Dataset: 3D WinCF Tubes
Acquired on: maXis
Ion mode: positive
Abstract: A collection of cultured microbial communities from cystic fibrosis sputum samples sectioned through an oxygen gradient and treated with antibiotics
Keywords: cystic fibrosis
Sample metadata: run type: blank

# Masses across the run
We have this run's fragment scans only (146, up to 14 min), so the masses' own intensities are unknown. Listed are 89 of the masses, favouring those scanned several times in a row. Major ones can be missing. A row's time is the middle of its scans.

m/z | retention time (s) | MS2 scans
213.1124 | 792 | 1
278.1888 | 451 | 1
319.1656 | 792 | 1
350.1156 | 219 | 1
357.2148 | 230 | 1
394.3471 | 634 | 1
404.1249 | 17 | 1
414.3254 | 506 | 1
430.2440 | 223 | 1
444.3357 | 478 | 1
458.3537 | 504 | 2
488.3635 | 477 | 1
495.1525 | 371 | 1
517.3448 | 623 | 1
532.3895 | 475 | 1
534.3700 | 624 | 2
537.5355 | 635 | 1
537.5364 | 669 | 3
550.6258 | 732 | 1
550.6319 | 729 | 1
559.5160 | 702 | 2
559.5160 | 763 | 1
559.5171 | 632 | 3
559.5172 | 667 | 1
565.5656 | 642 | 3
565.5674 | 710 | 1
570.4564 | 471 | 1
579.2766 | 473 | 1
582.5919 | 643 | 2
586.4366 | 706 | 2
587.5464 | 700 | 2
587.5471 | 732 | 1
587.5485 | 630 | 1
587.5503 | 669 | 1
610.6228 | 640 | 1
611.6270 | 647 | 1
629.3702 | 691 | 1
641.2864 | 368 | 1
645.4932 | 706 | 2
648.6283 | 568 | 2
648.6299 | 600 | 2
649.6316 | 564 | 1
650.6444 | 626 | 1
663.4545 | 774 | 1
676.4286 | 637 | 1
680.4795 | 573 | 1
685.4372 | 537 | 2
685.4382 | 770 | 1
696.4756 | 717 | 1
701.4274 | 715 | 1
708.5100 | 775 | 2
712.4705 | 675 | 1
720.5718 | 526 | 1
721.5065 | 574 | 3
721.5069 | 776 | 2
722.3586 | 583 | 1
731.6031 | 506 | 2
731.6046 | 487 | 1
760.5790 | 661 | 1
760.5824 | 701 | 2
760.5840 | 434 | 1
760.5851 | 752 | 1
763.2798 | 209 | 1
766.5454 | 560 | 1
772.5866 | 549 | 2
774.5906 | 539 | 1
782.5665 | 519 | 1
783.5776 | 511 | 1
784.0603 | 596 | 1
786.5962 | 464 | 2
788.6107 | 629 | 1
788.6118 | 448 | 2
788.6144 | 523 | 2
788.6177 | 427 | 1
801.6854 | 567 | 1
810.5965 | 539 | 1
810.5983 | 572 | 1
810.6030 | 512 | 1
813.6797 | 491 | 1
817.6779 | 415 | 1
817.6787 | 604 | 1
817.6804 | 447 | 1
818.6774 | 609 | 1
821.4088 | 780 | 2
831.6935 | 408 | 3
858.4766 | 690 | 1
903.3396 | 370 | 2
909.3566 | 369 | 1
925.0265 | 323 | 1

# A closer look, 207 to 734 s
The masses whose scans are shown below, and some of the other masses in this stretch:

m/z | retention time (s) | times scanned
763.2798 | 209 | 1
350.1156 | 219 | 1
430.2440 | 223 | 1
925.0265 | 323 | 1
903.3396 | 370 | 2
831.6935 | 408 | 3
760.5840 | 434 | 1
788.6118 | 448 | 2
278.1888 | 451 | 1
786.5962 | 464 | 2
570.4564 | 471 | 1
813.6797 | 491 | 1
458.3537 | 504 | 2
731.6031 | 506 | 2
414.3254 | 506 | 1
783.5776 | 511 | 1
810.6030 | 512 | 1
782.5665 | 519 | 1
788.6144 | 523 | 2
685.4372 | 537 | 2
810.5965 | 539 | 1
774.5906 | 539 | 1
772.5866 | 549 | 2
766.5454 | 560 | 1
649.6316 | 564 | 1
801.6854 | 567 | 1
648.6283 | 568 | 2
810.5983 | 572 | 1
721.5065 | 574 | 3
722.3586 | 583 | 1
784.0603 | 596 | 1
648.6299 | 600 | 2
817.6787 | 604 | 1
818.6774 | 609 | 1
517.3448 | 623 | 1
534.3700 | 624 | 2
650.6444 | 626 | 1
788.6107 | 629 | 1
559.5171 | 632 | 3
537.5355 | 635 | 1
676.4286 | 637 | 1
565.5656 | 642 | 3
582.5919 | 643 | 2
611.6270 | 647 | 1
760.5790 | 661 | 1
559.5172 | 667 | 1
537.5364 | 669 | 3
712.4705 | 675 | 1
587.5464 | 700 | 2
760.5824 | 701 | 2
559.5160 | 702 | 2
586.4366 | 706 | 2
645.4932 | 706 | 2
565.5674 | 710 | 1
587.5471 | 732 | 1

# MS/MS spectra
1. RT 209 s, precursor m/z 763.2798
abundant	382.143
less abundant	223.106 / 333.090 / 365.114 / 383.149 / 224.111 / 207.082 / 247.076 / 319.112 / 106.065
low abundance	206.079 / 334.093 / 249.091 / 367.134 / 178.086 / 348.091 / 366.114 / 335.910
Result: Possibly a dimer of the ion at 382.143. Small ions: 106.065 C7H8N+.

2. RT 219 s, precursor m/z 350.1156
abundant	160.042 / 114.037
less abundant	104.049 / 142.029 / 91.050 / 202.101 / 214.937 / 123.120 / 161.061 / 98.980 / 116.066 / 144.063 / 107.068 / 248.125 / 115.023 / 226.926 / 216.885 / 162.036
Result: Tentatively Ampicillin, CC1(C)SC2C(NC(=O)C(N)c3ccccc3)C(=O)N2C1C(=O)O or a related isomer (C16H19N3O4S, [M+H]+). Estimated probability 0.56.
Fragment ions:
  91.050: C2H7N2O2+
  104.049: C7H6N+
  114.037: C5H8NS+
  160.042: C6H10NO2S+
  162.036: C9H8NS+
  202.101: C8H16N3OS+
  248.125: C14H18NO3+

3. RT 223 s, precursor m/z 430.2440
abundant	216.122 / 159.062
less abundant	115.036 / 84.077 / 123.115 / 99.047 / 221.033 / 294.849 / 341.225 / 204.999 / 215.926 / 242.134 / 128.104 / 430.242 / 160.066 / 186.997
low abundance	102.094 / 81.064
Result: Best ion formula, uncertain: C21H36NO8+. This scan alone may not settle the call. Some main peaks are unassigned, so the spectrum may be mixed.

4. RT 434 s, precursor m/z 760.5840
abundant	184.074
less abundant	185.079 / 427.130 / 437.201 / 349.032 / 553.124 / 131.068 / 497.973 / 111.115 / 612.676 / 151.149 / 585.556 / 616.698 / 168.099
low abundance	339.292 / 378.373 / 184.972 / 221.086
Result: Level 3: PC 34:1 | C42H82NO8P | [M+H]+. Only the total of carbons and double bonds is known.
Fragment ions:
  378.373: C25H48NO+
  585.556: C40H73O2+

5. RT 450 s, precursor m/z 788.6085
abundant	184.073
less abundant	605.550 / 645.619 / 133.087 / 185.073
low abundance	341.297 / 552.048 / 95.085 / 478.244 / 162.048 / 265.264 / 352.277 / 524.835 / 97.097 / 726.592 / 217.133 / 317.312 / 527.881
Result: Likely the lipid PC 36:1 (C44H86NO8P, [M+H]+). This scan alone may not settle the call. Estimated probability 0.71.
Fragment ions:
  95.085: C7H11+
  605.550: C39H73O4+
  645.619: C43H81O3+

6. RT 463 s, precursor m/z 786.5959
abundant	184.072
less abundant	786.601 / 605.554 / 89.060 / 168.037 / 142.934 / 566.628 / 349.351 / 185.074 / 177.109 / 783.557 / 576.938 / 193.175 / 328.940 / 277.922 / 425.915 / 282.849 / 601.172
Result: PC 36:2, C44H84NO8P, [M+H]+; phosphatidylcholine by its class-specific fragments.

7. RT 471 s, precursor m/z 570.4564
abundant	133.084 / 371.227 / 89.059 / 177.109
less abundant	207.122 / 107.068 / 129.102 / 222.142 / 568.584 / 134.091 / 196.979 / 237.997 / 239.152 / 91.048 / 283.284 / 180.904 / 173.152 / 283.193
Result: Best ion formula, uncertain: C29H64NO9+. This spectrum alone may not be enough to confirm it. Some main peaks are unassigned, so the spectrum may be mixed.

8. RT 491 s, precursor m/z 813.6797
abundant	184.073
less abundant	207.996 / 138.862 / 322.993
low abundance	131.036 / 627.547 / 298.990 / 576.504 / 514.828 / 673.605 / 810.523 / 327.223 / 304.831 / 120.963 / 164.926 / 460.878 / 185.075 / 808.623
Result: [M+H]+ of SM 42:2;O2, C47H93N2O6P (rule-based lipid annotation).
Fragment ions:
  627.547: C38H76O4P+

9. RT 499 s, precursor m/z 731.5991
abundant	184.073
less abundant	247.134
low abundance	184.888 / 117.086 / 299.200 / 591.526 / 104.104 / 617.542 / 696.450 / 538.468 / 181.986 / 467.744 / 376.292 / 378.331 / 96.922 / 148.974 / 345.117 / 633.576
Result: Best ion formula, uncertain: C41H84N2O6P+. This scan alone may not settle the call. Estimated probability 0.80.
Fragment ions:
  148.974: C2H2N2O4P+
  299.200: C20H27O2+

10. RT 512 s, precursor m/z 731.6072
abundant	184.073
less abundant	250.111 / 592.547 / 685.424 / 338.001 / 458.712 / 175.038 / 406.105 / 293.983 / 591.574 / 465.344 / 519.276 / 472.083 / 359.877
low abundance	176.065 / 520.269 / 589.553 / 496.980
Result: Level 3: SM 36:1;O2 | C41H83N2O6P | [M+H]+. Sum composition; the individual chains are not resolved.
Fragment ions:
  175.038: C10H7O3+
  465.344: C23H50N2O5P+

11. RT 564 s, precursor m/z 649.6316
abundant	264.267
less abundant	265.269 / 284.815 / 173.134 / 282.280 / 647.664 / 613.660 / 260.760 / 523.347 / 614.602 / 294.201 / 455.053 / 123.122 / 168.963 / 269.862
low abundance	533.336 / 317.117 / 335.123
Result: Best ion formula, uncertain: C42H82NO3+. What was isolated is the M+1 isotope of that ion.

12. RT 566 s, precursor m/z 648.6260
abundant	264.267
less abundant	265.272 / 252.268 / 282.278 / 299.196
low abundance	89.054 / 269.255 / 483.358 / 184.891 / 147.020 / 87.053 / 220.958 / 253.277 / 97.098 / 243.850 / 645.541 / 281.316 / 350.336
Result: [M+H]+ of Cer 18:1;O2/24:1, C42H81NO3 (rule-based lipid annotation). Double-bond positions are not determined.
Fragment ions:
  252.268: C17H34N+
  264.267: C18H34N+
  282.278: C18H36NO+

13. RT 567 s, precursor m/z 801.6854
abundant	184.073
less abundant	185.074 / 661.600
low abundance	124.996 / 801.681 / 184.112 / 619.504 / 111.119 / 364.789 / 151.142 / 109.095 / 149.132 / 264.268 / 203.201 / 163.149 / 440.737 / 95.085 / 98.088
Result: [M+H]+ of SM 41:1;O2, C46H93N2O6P (rule-based lipid annotation). Only the total of carbons and double bonds is known.
Fragment ions:
  149.132: C11H17+
  163.149: C12H19+
  184.112: C13H14N+
  203.201: C12H27O2+
  264.268: C18H34N+
  619.504: C35H72O6P+
  801.681: C46H94N2O6P+ precursor

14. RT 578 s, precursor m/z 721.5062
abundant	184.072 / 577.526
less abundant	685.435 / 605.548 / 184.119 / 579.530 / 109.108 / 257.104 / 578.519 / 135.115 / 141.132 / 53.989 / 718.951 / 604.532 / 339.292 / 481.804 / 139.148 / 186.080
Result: Small ions: 139.148 C10H19+.

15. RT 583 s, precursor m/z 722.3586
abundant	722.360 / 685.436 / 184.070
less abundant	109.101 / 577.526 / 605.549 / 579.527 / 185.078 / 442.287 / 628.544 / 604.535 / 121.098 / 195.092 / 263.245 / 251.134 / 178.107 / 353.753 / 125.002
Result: Small ions: 109.101 C8H13+.

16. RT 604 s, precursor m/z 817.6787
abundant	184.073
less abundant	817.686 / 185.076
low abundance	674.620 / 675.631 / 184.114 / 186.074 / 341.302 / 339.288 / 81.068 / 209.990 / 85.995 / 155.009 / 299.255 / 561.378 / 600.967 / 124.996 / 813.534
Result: Best ion formula, uncertain: C46H94N2O7P+. Estimated probability 0.74.
Fragment ions:
  186.074: C8H12NO4+
  299.255: C18H35O3+
  341.302: C21H41O3+
  674.620: C40H85NO4P+
  817.686: C46H94N2O7P+ precursor

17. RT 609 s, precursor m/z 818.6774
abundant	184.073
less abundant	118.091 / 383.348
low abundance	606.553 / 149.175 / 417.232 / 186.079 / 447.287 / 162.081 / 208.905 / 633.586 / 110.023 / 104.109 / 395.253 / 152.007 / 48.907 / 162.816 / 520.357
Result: A weak lead: PC O-38:2, C46H90NO7P, [M+NH4]+. What was isolated is the M+1 isotope of that ion. Estimated probability 0.54.

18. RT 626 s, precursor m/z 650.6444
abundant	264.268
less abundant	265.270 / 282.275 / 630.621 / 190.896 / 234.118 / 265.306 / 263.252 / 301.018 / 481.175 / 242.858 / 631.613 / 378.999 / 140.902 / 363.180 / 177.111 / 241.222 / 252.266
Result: [M+H]+ of Cer 18:1;O2/24:0, C42H83NO3 (rule-based lipid annotation).
Fragment ions:
  252.266: C17H34N+
  264.268: C18H34N+

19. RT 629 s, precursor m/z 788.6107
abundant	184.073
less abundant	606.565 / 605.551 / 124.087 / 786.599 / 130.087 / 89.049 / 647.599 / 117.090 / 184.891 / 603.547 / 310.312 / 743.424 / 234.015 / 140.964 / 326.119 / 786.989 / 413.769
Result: The ion is C44H87NO8P+. Estimated probability 0.93. Likely class: Glycerophospholipids. This scan alone may not settle the call.
Fragment ions:
  117.090: C6H13O2+
  130.087: C6H12NO2+
  234.015: C7H9NO6P+
  310.312: C20H40NO+
  605.551: C39H73O4+
  647.599: C42H79O4+

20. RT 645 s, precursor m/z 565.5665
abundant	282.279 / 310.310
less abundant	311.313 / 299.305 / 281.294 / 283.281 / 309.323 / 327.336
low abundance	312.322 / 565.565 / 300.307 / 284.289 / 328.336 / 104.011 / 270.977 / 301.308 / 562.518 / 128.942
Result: Likely N-[2-(hexadecanoylamino)ethyl]octadecanamide, CCCCCCCCCCCCCCCCCC(=O)NCCNC(=O)CCCCCCCCCCCCCCC or a close isomer (C36H72N2O2, [M+H]+). Estimated probability 0.75. Likely class: Fatty Acyls.
Fragment ions:
  281.294: C18H37N2+
  282.279: C18H36NO+
  299.305: C18H39N2O+
  310.310: C20H40NO+
  312.322: C20H42NO+
  327.336: C20H43N2O+
  565.565: C36H73N2O2+ precursor

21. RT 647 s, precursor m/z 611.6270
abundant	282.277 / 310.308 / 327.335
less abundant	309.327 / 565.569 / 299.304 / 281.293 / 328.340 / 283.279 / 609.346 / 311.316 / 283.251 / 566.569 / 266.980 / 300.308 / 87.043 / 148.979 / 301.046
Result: Neutral losses: C2H7N to 566.569. Small ions: 87.043 C4H7O2+.

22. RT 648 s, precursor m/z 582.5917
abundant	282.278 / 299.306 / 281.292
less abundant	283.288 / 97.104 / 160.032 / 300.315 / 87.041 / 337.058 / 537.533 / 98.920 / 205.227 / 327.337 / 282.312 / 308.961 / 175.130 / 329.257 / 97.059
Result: Appears at about the same time as scan 20, and together they fit one molecule, C36H72N2O2, as [M+H]+ there and [M+NH4]+ here. That would make the ion C36H76N3O2+.
Fragment ions:
  281.292: C18H37N2+
  282.278: C18H36NO+
  299.306: C18H39N2O+
  327.337: C20H43N2O+
  537.533: C34H69N2O2+ (loss of C2H7N)

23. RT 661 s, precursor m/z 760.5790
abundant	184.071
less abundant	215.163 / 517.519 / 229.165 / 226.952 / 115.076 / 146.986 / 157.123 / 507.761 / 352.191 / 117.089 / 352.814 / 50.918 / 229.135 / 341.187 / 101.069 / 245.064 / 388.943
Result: A weak lead: PC 34:1, C42H82NO8P, [M+H]+. This scan alone may not settle the call. Estimated probability 0.68.
Fragment ions:
  115.076: C6H11O2+
  117.089: C6H13O2+
  157.123: C9H17O2+
  215.163: C12H23O3+

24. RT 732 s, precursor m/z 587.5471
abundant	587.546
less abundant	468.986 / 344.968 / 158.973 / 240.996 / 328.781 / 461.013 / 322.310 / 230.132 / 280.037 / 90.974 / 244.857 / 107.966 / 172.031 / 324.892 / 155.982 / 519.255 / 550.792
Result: Best ion formula, uncertain: C36H72N2NaO2+. This ion alone may not settle the call. Some main peaks are unassigned, so the spectrum may be mixed.

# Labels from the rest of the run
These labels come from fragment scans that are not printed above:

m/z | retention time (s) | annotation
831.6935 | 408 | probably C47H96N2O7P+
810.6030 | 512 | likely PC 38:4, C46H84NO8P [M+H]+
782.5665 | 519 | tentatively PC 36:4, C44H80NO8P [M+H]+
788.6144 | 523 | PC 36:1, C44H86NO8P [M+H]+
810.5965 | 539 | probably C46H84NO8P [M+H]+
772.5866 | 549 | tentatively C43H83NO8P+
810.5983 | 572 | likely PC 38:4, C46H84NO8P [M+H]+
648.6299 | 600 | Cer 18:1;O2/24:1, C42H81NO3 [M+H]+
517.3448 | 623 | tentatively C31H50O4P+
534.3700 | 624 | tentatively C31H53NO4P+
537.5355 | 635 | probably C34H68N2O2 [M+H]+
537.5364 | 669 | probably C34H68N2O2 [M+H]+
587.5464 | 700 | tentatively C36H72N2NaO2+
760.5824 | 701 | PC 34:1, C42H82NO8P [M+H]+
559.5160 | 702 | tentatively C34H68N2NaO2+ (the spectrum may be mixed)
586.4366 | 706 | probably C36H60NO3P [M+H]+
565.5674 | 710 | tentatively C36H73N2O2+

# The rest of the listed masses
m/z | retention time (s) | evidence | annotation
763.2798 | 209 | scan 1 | not assigned
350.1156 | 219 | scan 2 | tentatively Ampicillin or an isomer, C16H19N3O4S [M+H]+
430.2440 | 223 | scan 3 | tentatively C21H36NO8+ (the spectrum may be mixed)
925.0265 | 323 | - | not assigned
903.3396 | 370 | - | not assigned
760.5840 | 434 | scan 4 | PC 34:1, C42H82NO8P [M+H]+
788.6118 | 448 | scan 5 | likely PC 36:1, C44H86NO8P [M+H]+
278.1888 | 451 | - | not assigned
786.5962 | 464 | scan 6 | PC 36:2, C44H84NO8P [M+H]+
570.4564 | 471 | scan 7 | tentatively C29H64NO9+ (the spectrum may be mixed)
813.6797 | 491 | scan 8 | SM 42:2;O2, C47H93N2O6P [M+H]+
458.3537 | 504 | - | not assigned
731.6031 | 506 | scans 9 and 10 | SM 36:1;O2, C41H83N2O6P [M+H]+
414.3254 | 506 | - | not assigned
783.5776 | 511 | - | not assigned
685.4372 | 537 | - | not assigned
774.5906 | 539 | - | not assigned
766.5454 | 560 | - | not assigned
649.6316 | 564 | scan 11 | perhaps an isotope peak of C42H82NO3+
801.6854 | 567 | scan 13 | SM 41:1;O2, C46H93N2O6P [M+H]+
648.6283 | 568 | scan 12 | Cer 18:1;O2/24:1, C42H81NO3 [M+H]+
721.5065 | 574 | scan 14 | not assigned
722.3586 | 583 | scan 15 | not assigned
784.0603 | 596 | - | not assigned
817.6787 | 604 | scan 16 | tentatively C46H94N2O7P+
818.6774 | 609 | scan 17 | perhaps an isotope peak of C46H94N2O7P+
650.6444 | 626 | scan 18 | Cer 18:1;O2/24:0, C42H83NO3 [M+H]+
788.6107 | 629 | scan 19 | probably C44H87NO8P+
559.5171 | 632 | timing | probably [M+Na]+ of the molecule that gives 537.5355 (C34H68N2O2)
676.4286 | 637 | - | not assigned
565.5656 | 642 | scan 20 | likely N-[2-(hexadecanoylamino)ethyl]octadecanamide or an isomer, C36H72N2O2 [M+H]+, usually a lab contaminant
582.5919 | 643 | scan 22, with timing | probably [M+NH4]+ of the molecule that gives 565.5656 (likely N-[2-(hexadecanoylamino)ethyl]octadecanamide or an isomer), usually a lab contaminant
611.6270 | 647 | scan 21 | not assigned
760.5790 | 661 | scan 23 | tentatively PC 34:1, C42H82NO8P [M+H]+
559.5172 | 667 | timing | probably [M+Na]+ of the molecule that gives 537.5364 (C34H68N2O2)
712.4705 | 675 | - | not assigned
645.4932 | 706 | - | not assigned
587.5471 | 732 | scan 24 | tentatively C36H72N2NaO2+ (the spectrum may be mixed)

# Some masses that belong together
- At 635 s, 2 masses probably come from one molecule, C34H68N2O2: 537.5355 [M+H]+ and 559.5171 [M+Na]+.
- At 642 s, 2 masses probably come from one molecule, likely N-[2-(hexadecanoylamino)ethyl]octadecanamide or an isomer (C36H72N2O2), usually a lab contaminant: 565.5656 [M+H]+ and 582.5919 [M+NH4]+.
- At 669 s, 2 masses probably come from one molecule, C34H68N2O2: 537.5364 [M+H]+ and 559.5172 [M+Na]+.